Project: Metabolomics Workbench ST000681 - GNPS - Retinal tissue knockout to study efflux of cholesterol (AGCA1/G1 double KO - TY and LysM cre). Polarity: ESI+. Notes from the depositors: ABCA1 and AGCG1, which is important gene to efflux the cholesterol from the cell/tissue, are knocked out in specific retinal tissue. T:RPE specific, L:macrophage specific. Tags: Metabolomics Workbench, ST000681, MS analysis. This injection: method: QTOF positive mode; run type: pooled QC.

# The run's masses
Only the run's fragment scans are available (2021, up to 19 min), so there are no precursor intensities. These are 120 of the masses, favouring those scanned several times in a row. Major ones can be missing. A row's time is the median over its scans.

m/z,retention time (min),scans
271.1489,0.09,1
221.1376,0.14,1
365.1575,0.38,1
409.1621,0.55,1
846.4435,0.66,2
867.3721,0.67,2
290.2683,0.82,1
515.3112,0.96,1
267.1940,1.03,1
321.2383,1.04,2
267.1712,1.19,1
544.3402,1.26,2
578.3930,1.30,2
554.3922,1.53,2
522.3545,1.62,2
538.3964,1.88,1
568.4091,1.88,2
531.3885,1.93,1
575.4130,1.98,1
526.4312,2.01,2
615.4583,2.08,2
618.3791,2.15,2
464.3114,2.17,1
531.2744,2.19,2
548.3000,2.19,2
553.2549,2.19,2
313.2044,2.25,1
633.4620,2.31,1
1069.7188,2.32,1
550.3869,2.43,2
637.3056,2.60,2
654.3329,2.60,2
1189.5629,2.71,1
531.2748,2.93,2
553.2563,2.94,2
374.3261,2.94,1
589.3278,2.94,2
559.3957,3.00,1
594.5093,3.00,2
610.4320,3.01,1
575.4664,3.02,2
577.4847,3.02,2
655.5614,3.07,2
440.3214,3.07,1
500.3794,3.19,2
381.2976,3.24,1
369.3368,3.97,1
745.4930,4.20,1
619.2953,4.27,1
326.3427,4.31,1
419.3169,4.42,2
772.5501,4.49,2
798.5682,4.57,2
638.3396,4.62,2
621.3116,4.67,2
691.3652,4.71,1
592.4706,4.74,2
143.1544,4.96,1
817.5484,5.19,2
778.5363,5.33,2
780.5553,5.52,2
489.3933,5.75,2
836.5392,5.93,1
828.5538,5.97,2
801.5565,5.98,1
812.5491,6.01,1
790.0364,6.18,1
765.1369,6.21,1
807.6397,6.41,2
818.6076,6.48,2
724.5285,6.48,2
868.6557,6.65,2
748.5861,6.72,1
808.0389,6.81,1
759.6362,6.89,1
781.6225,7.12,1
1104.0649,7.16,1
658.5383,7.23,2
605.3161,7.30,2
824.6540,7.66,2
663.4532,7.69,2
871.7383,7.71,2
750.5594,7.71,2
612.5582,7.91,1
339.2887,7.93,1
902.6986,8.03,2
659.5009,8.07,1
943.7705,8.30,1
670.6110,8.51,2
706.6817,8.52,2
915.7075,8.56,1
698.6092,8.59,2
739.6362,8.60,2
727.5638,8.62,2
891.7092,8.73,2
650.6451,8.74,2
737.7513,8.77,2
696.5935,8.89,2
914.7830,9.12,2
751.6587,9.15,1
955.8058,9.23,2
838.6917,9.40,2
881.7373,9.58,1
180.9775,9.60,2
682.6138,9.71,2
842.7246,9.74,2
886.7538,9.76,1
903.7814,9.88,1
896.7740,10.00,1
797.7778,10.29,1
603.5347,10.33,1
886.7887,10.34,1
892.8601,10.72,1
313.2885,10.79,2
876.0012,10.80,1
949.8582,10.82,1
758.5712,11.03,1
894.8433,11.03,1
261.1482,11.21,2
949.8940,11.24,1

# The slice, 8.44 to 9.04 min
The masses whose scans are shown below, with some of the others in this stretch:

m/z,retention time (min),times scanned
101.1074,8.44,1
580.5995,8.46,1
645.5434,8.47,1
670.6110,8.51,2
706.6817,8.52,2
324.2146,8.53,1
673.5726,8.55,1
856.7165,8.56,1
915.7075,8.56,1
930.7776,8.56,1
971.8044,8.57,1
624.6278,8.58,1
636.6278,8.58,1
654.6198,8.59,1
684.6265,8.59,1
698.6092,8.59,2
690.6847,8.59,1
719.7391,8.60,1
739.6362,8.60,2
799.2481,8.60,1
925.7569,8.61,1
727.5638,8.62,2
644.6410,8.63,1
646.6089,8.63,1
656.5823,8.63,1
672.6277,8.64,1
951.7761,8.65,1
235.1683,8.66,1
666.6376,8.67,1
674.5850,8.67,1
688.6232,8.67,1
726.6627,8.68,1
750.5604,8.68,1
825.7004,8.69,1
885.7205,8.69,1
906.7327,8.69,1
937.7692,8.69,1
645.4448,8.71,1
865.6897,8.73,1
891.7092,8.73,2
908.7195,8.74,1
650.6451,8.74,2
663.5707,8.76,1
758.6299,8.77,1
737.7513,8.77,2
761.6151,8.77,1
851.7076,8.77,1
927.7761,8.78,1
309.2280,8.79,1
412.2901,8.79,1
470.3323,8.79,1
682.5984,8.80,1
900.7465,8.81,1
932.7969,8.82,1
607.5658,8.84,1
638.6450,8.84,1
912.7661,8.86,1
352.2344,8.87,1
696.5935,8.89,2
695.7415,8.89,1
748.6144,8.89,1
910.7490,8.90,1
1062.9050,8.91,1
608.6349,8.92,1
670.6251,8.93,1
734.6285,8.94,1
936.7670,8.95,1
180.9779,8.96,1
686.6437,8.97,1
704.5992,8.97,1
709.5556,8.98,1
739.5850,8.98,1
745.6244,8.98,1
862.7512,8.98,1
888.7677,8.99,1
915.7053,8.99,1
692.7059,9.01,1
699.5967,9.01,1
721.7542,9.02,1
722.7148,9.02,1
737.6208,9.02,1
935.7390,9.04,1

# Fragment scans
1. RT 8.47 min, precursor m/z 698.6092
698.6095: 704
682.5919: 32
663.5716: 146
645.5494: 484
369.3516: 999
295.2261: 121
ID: Ion C45H80NO4+, likely [M+NH4]+ of C45H76O4; structure open.
Assigned peaks: 295.2261: C18H31O3+; 369.3516: C27H45+; 663.5716: C45H75O3+ (loss of H2O + NH3); 698.6095: C45H80NO4+ precursor

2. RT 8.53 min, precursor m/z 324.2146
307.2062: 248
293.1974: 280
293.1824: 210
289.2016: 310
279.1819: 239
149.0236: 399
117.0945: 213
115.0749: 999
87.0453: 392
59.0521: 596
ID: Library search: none. No confident formula.

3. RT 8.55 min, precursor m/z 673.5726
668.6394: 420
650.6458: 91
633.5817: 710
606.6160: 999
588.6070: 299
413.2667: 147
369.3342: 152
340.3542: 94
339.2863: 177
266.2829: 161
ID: Tentative composition C41H78NaO5+. This ion alone may not settle the call.

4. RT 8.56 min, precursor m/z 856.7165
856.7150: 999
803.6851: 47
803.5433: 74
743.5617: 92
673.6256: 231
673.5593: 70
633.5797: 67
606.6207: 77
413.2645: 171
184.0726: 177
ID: Level 3: PC O-42:2 | C50H98NO7P | [M+H]+. Only the total of carbons and double bonds is known.
Assigned peaks: 184.0726: C5H15NO4P+; 606.6207: C40H80NO2+; 633.5797: C41H77O4+; 803.6851: C47H96O7P+ (loss of C3H3N); 856.7150: C50H99NO7P+ precursor

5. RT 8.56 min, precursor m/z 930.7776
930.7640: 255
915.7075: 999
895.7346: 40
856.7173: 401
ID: Tentative composition C57H104NO8+. The call may need more than this one scan. Much of the strong signal is not assigned to this ion.

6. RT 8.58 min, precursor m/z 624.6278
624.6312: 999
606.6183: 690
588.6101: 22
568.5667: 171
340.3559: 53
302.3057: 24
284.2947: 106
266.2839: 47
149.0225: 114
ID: [M+H]+ of C40H81NO3. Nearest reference: Cer 40:0;O2; the fit is partial. Belongs to ceramide.
Assigned peaks: 266.2839: C18H36N+; 284.2947: C18H38NO+; 302.3057: C18H40NO2+; 340.3559: C22H46NO+; 588.6101: C40H78NO+ (loss of 2 H2O); 606.6183: C40H80NO2+ (loss of H2O); 624.6312: C40H82NO3+ precursor

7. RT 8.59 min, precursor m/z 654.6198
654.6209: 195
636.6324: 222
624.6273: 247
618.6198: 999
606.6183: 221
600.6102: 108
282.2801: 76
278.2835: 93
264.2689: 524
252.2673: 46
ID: Tentative composition C44H80NO2+.

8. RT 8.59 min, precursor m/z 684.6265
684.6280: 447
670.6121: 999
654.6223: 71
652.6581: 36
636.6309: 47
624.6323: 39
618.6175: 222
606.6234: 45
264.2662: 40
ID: Probably Cer 43:2;O2, C43H83NO3, as [M+Na]+. This ion alone may not settle the call.
Assigned peaks: 636.6309: C41H82NO3+ (loss of C2HNa); 670.6121: C42H81NNaO3+ (loss of CH2); 684.6280: C43H83NNaO3+ precursor

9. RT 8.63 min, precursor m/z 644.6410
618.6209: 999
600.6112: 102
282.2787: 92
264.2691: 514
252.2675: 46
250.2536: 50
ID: Tentative composition C43H82NO2+.
Assigned peaks: 250.2536: C17H32N+; 252.2675: C17H34N+; 264.2691: C18H34N+; 282.2787: C18H36NO+; 600.6112: C41H78NO+ (loss of C2H4O); 618.6209: C41H80NO2+ (loss of C2H2)

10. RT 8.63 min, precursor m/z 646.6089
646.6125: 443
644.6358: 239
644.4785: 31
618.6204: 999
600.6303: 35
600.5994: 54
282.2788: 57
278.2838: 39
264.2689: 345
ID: Comes out with scan 6, and the two masses fit one molecule, C40H81NO3, as [M+H]+ there and [M+Na]+ here. The ion is then C40H81NNaO3+.

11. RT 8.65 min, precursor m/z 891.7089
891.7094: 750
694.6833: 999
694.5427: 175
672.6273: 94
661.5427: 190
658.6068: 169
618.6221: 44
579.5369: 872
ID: Tentative composition C55H96NaO7+.
Assigned peaks: 579.5369: C37H71O4+; 661.5427: C41H73O6+; 891.7094: C55H96NaO7+ precursor

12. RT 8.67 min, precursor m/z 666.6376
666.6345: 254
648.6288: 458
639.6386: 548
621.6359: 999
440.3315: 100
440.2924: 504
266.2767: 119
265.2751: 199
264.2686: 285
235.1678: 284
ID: Tentative composition C42H84NO4+. This scan alone may not settle the call.
Assigned peaks: 235.1678: C15H23O2+; 264.2686: C18H34N+; 648.6288: C42H82NO3+ (loss of H2O); 666.6345: C42H84NO4+ precursor

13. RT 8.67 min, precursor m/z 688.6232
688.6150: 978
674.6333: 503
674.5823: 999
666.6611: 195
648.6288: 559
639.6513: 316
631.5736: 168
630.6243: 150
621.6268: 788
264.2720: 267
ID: Tentative composition C42H83NNaO4+. This ion alone may not settle the call. Much of the strong signal is not assigned to this ion.

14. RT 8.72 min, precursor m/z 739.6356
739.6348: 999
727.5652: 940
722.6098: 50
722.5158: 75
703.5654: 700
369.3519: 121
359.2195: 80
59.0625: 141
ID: Tentative composition C47H83N2O4+. This ion alone may not settle the call. Much of the strong signal is not assigned to this ion.

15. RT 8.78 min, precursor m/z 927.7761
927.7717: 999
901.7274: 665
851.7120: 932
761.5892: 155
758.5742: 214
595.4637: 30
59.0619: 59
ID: Tentative composition C57H103N2O7+. This ion alone may not settle the call.
Assigned peaks: 851.7120: C55H95O6+ (loss of C2H8N2O); 927.7717: C57H103N2O7+ precursor

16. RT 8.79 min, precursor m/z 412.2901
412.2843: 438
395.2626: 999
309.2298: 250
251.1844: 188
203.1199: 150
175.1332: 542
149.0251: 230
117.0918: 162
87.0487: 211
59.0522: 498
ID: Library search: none. No confident formula. Losses from the precursor: NH3 to 395.2626. Low-mass fragments fit 117.0918 C6H13O2+.

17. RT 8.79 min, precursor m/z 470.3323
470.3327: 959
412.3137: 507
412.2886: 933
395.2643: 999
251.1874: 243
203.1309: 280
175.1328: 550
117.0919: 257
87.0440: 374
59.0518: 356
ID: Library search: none. No confident formula. Low-mass fragments fit 117.0919 C6H13O2+, 87.0440 C4H7O2+.

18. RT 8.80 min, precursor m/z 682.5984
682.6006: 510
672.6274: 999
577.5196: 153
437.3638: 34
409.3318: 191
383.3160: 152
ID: Ion formula C41H80NO6+; adduct and structure open.

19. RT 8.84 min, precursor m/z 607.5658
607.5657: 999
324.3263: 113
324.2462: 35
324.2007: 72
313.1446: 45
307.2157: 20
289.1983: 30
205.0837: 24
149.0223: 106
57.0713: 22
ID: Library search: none. No confident formula.

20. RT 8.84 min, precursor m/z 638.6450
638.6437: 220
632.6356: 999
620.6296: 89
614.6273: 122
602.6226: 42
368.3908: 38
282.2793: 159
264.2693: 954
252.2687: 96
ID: Ion formula C41H84NO3+; adduct and structure open.

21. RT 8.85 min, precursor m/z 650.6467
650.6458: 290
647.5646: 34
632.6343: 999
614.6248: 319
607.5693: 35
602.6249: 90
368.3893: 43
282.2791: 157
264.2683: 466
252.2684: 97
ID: Fragments are those of a ceramide. Mass fits Cer 18:1;O2/24:0, C42H83NO3, as [M+H]+.
Assigned peaks: 252.2684: C17H34N+; 264.2683: C18H34N+; 282.2791: C18H36NO+; 368.3893: C24H50NO+; 602.6249: C41H80NO+ (loss of CH4O2); 614.6248: C42H80NO+ (loss of 2 H2O); 632.6343: C42H82NO2+ (loss of H2O); 650.6458: C42H84NO3+ precursor

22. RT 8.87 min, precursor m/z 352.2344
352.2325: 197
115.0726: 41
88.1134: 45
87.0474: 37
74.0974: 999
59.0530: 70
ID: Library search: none. Ranked ion formulas (unconfirmed): C16H34NO7+ 0.30. Low-mass fragments fit 74.0974 C4H12N+.

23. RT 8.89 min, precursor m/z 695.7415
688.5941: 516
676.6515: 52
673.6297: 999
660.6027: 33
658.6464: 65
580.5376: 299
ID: Likely inorganic or metal-containing ion. This scan alone may not settle the call.

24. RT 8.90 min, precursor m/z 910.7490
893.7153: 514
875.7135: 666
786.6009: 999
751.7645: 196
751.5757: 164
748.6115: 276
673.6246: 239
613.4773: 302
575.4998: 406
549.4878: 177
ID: Tentative composition C55H101NNaO7+. This ion alone may not settle the call.
Assigned peaks: 673.6246: C46H82NaO+; 748.6115: C45H82NO7+ (loss of C10H19Na); 893.7153: C55H98NaO7+ (loss of NH3)

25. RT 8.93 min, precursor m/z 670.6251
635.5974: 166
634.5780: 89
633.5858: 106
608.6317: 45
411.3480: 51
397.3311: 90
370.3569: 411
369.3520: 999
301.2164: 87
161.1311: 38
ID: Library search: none. Ranked ion formulas (unconfirmed): C43H80N3O2+ 0.32.

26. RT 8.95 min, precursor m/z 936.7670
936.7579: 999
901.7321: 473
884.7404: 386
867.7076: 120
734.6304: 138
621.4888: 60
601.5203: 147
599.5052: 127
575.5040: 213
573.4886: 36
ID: Tentative composition C57H103NNaO7+. This ion alone may not settle the call.

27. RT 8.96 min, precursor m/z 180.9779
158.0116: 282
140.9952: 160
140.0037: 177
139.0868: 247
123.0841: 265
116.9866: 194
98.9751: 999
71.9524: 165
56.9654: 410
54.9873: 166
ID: Probably not a sample metabolite as such: iron adduct ion, FeC7H9S+.

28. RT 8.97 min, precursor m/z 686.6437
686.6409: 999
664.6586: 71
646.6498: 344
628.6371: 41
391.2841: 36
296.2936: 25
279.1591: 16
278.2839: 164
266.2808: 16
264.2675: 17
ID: Probably Cer 43:1;O2, C43H85NO3, as [M+Na]+. This ion alone may not settle the call.
Assigned peaks: 278.2839: C19H36N+; 296.2936: C19H38NO+; 686.6409: C43H85NNaO3+ precursor

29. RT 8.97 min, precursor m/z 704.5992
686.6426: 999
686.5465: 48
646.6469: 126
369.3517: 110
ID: Ion formula C47H78NO3+; adduct and structure open. This scan alone may not settle the call. Much of the strong signal is not assigned to this ion.

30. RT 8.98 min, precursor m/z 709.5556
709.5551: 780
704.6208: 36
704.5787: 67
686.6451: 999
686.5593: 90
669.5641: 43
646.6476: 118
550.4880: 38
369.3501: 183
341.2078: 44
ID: Tentative composition C47H74NaO3+. This ion alone may not settle the call. Much of the strong signal is not assigned to this ion.

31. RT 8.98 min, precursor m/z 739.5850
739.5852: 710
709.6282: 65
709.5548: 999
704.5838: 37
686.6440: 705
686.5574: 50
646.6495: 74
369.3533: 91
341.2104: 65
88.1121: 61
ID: Ion formula C45H80NaO6+; adduct and structure open. This ion alone may not settle the call. Much of the strong signal is not assigned to this ion.

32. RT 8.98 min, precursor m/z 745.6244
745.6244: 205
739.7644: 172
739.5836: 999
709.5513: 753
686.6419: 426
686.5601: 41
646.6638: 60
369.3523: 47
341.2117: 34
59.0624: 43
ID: Tentative composition C42H86N2O6P+. Much of the strong signal is not assigned to this ion.

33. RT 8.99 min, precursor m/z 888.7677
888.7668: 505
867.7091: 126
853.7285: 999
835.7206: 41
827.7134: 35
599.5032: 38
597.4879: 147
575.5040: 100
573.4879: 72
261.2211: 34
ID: Ion C55H102NO7+, likely [M+NH4]+ of C55H98O7; structure open.
Assigned peaks: 573.4879: C37H65O4+; 575.5040: C37H67O4+; 835.7206: C55H95O5+ (loss of 2 H2O + NH3); 853.7285: C55H97O6+ (loss of H2O + NH3); 888.7668: C55H102NO7+ precursor

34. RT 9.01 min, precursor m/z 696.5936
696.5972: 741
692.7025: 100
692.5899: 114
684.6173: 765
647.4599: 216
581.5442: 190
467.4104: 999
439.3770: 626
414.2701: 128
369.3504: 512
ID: Ion C45H78NO4+, likely [M+NH4]+ of C45H74O4; structure open. Class: Steroids and steroid derivatives.
Assigned peaks: 369.3504: C27H45+; 439.3770: C27H51O4+; 467.4104: C29H55O4+; 696.5972: C45H78NO4+ precursor

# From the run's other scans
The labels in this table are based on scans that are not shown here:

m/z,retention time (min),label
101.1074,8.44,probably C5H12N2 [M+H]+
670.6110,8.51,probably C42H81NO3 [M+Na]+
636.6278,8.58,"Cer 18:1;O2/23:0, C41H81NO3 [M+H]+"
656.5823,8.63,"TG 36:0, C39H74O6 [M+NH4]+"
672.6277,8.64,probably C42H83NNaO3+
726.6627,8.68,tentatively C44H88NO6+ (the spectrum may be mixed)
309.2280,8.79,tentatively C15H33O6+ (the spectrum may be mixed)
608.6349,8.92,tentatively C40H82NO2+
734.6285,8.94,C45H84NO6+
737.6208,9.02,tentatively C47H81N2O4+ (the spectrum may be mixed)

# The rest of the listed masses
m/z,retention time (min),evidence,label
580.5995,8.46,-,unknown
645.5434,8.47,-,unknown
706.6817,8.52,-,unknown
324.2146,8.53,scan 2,unknown
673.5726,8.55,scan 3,tentatively C41H78NaO5+
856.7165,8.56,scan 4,"PC O-42:2, C50H98NO7P [M+H]+"
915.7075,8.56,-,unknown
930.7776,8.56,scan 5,tentatively C57H104NO8+ (the spectrum may be mixed)
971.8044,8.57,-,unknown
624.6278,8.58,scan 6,"tentatively Cer 40:0;O2 or an isomer, C40H81NO3 [M+H]+"
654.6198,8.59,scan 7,tentatively C44H80NO2+
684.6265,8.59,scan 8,"likely Cer 43:2;O2, C43H83NO3 [M+Na]+"
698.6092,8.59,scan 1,probably C45H76O4 [M+NH4]+
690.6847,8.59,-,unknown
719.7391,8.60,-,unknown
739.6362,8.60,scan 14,tentatively C47H83N2O4+ (the spectrum may be mixed)
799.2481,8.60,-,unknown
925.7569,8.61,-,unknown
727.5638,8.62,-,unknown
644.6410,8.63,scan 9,tentatively C43H82NO2+
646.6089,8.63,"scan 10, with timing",probably [M+Na]+ of the molecule that gives 624.6278 (tentatively Cer 40:0;O2 or an isomer)
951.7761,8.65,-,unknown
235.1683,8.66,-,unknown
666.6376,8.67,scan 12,tentatively C42H84NO4+
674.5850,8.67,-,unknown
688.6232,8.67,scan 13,tentatively C42H83NNaO4+ (the spectrum may be mixed)
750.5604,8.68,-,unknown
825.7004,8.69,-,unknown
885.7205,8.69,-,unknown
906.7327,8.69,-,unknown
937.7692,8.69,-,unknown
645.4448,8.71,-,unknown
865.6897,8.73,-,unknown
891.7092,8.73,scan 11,tentatively C55H96NaO7+
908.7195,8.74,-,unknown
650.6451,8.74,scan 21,"Cer 18:1;O2/24:0, C42H83NO3 [M+H]+"
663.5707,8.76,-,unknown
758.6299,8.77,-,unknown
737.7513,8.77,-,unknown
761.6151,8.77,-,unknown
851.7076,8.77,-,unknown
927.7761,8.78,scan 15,tentatively C57H103N2O7+
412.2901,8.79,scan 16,unknown
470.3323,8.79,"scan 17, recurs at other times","unknown (perhaps background, or a peak's tail)"
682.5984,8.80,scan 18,probably C41H80NO6+
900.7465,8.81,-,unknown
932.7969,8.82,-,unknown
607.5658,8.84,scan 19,unknown
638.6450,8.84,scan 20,probably C41H84NO3+
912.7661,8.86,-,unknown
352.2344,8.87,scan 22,unknown
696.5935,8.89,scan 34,probably C45H74O4 [M+NH4]+
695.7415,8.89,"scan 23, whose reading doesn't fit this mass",unknown
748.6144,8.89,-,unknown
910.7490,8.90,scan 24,tentatively C55H101NNaO7+
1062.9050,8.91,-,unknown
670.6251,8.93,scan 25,unknown
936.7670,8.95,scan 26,tentatively C57H103NNaO7+
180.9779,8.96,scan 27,probably an iron adduct ion
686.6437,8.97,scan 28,"likely Cer 43:1;O2, C43H85NO3 [M+Na]+"
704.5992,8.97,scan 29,probably C47H78NO3+ (the spectrum may be mixed)
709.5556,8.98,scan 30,tentatively C47H74NaO3+ (the spectrum may be mixed)
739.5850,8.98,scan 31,probably C45H80NaO6+ (the spectrum may be mixed)
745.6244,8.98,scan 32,tentatively C42H86N2O6P+ (the spectrum may be mixed)
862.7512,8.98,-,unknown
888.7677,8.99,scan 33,probably C55H98O7 [M+NH4]+
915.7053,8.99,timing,probably [M+2Na-H]+ of the molecule that gives 888.7677 (C55H98O7)
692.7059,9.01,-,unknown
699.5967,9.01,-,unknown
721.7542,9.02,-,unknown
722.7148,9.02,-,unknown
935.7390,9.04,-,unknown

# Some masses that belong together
- At 8.58 min, 2 masses probably come from one molecule, tentatively Cer 40:0;O2 or an isomer (C40H81NO3): 624.6278 [M+H]+ and 646.6089 [M+Na]+.
- At 8.99 min, 2 masses probably come from one molecule, C55H98O7: 888.7677 [M+NH4]+ and 915.7053 [M+2Na-H]+.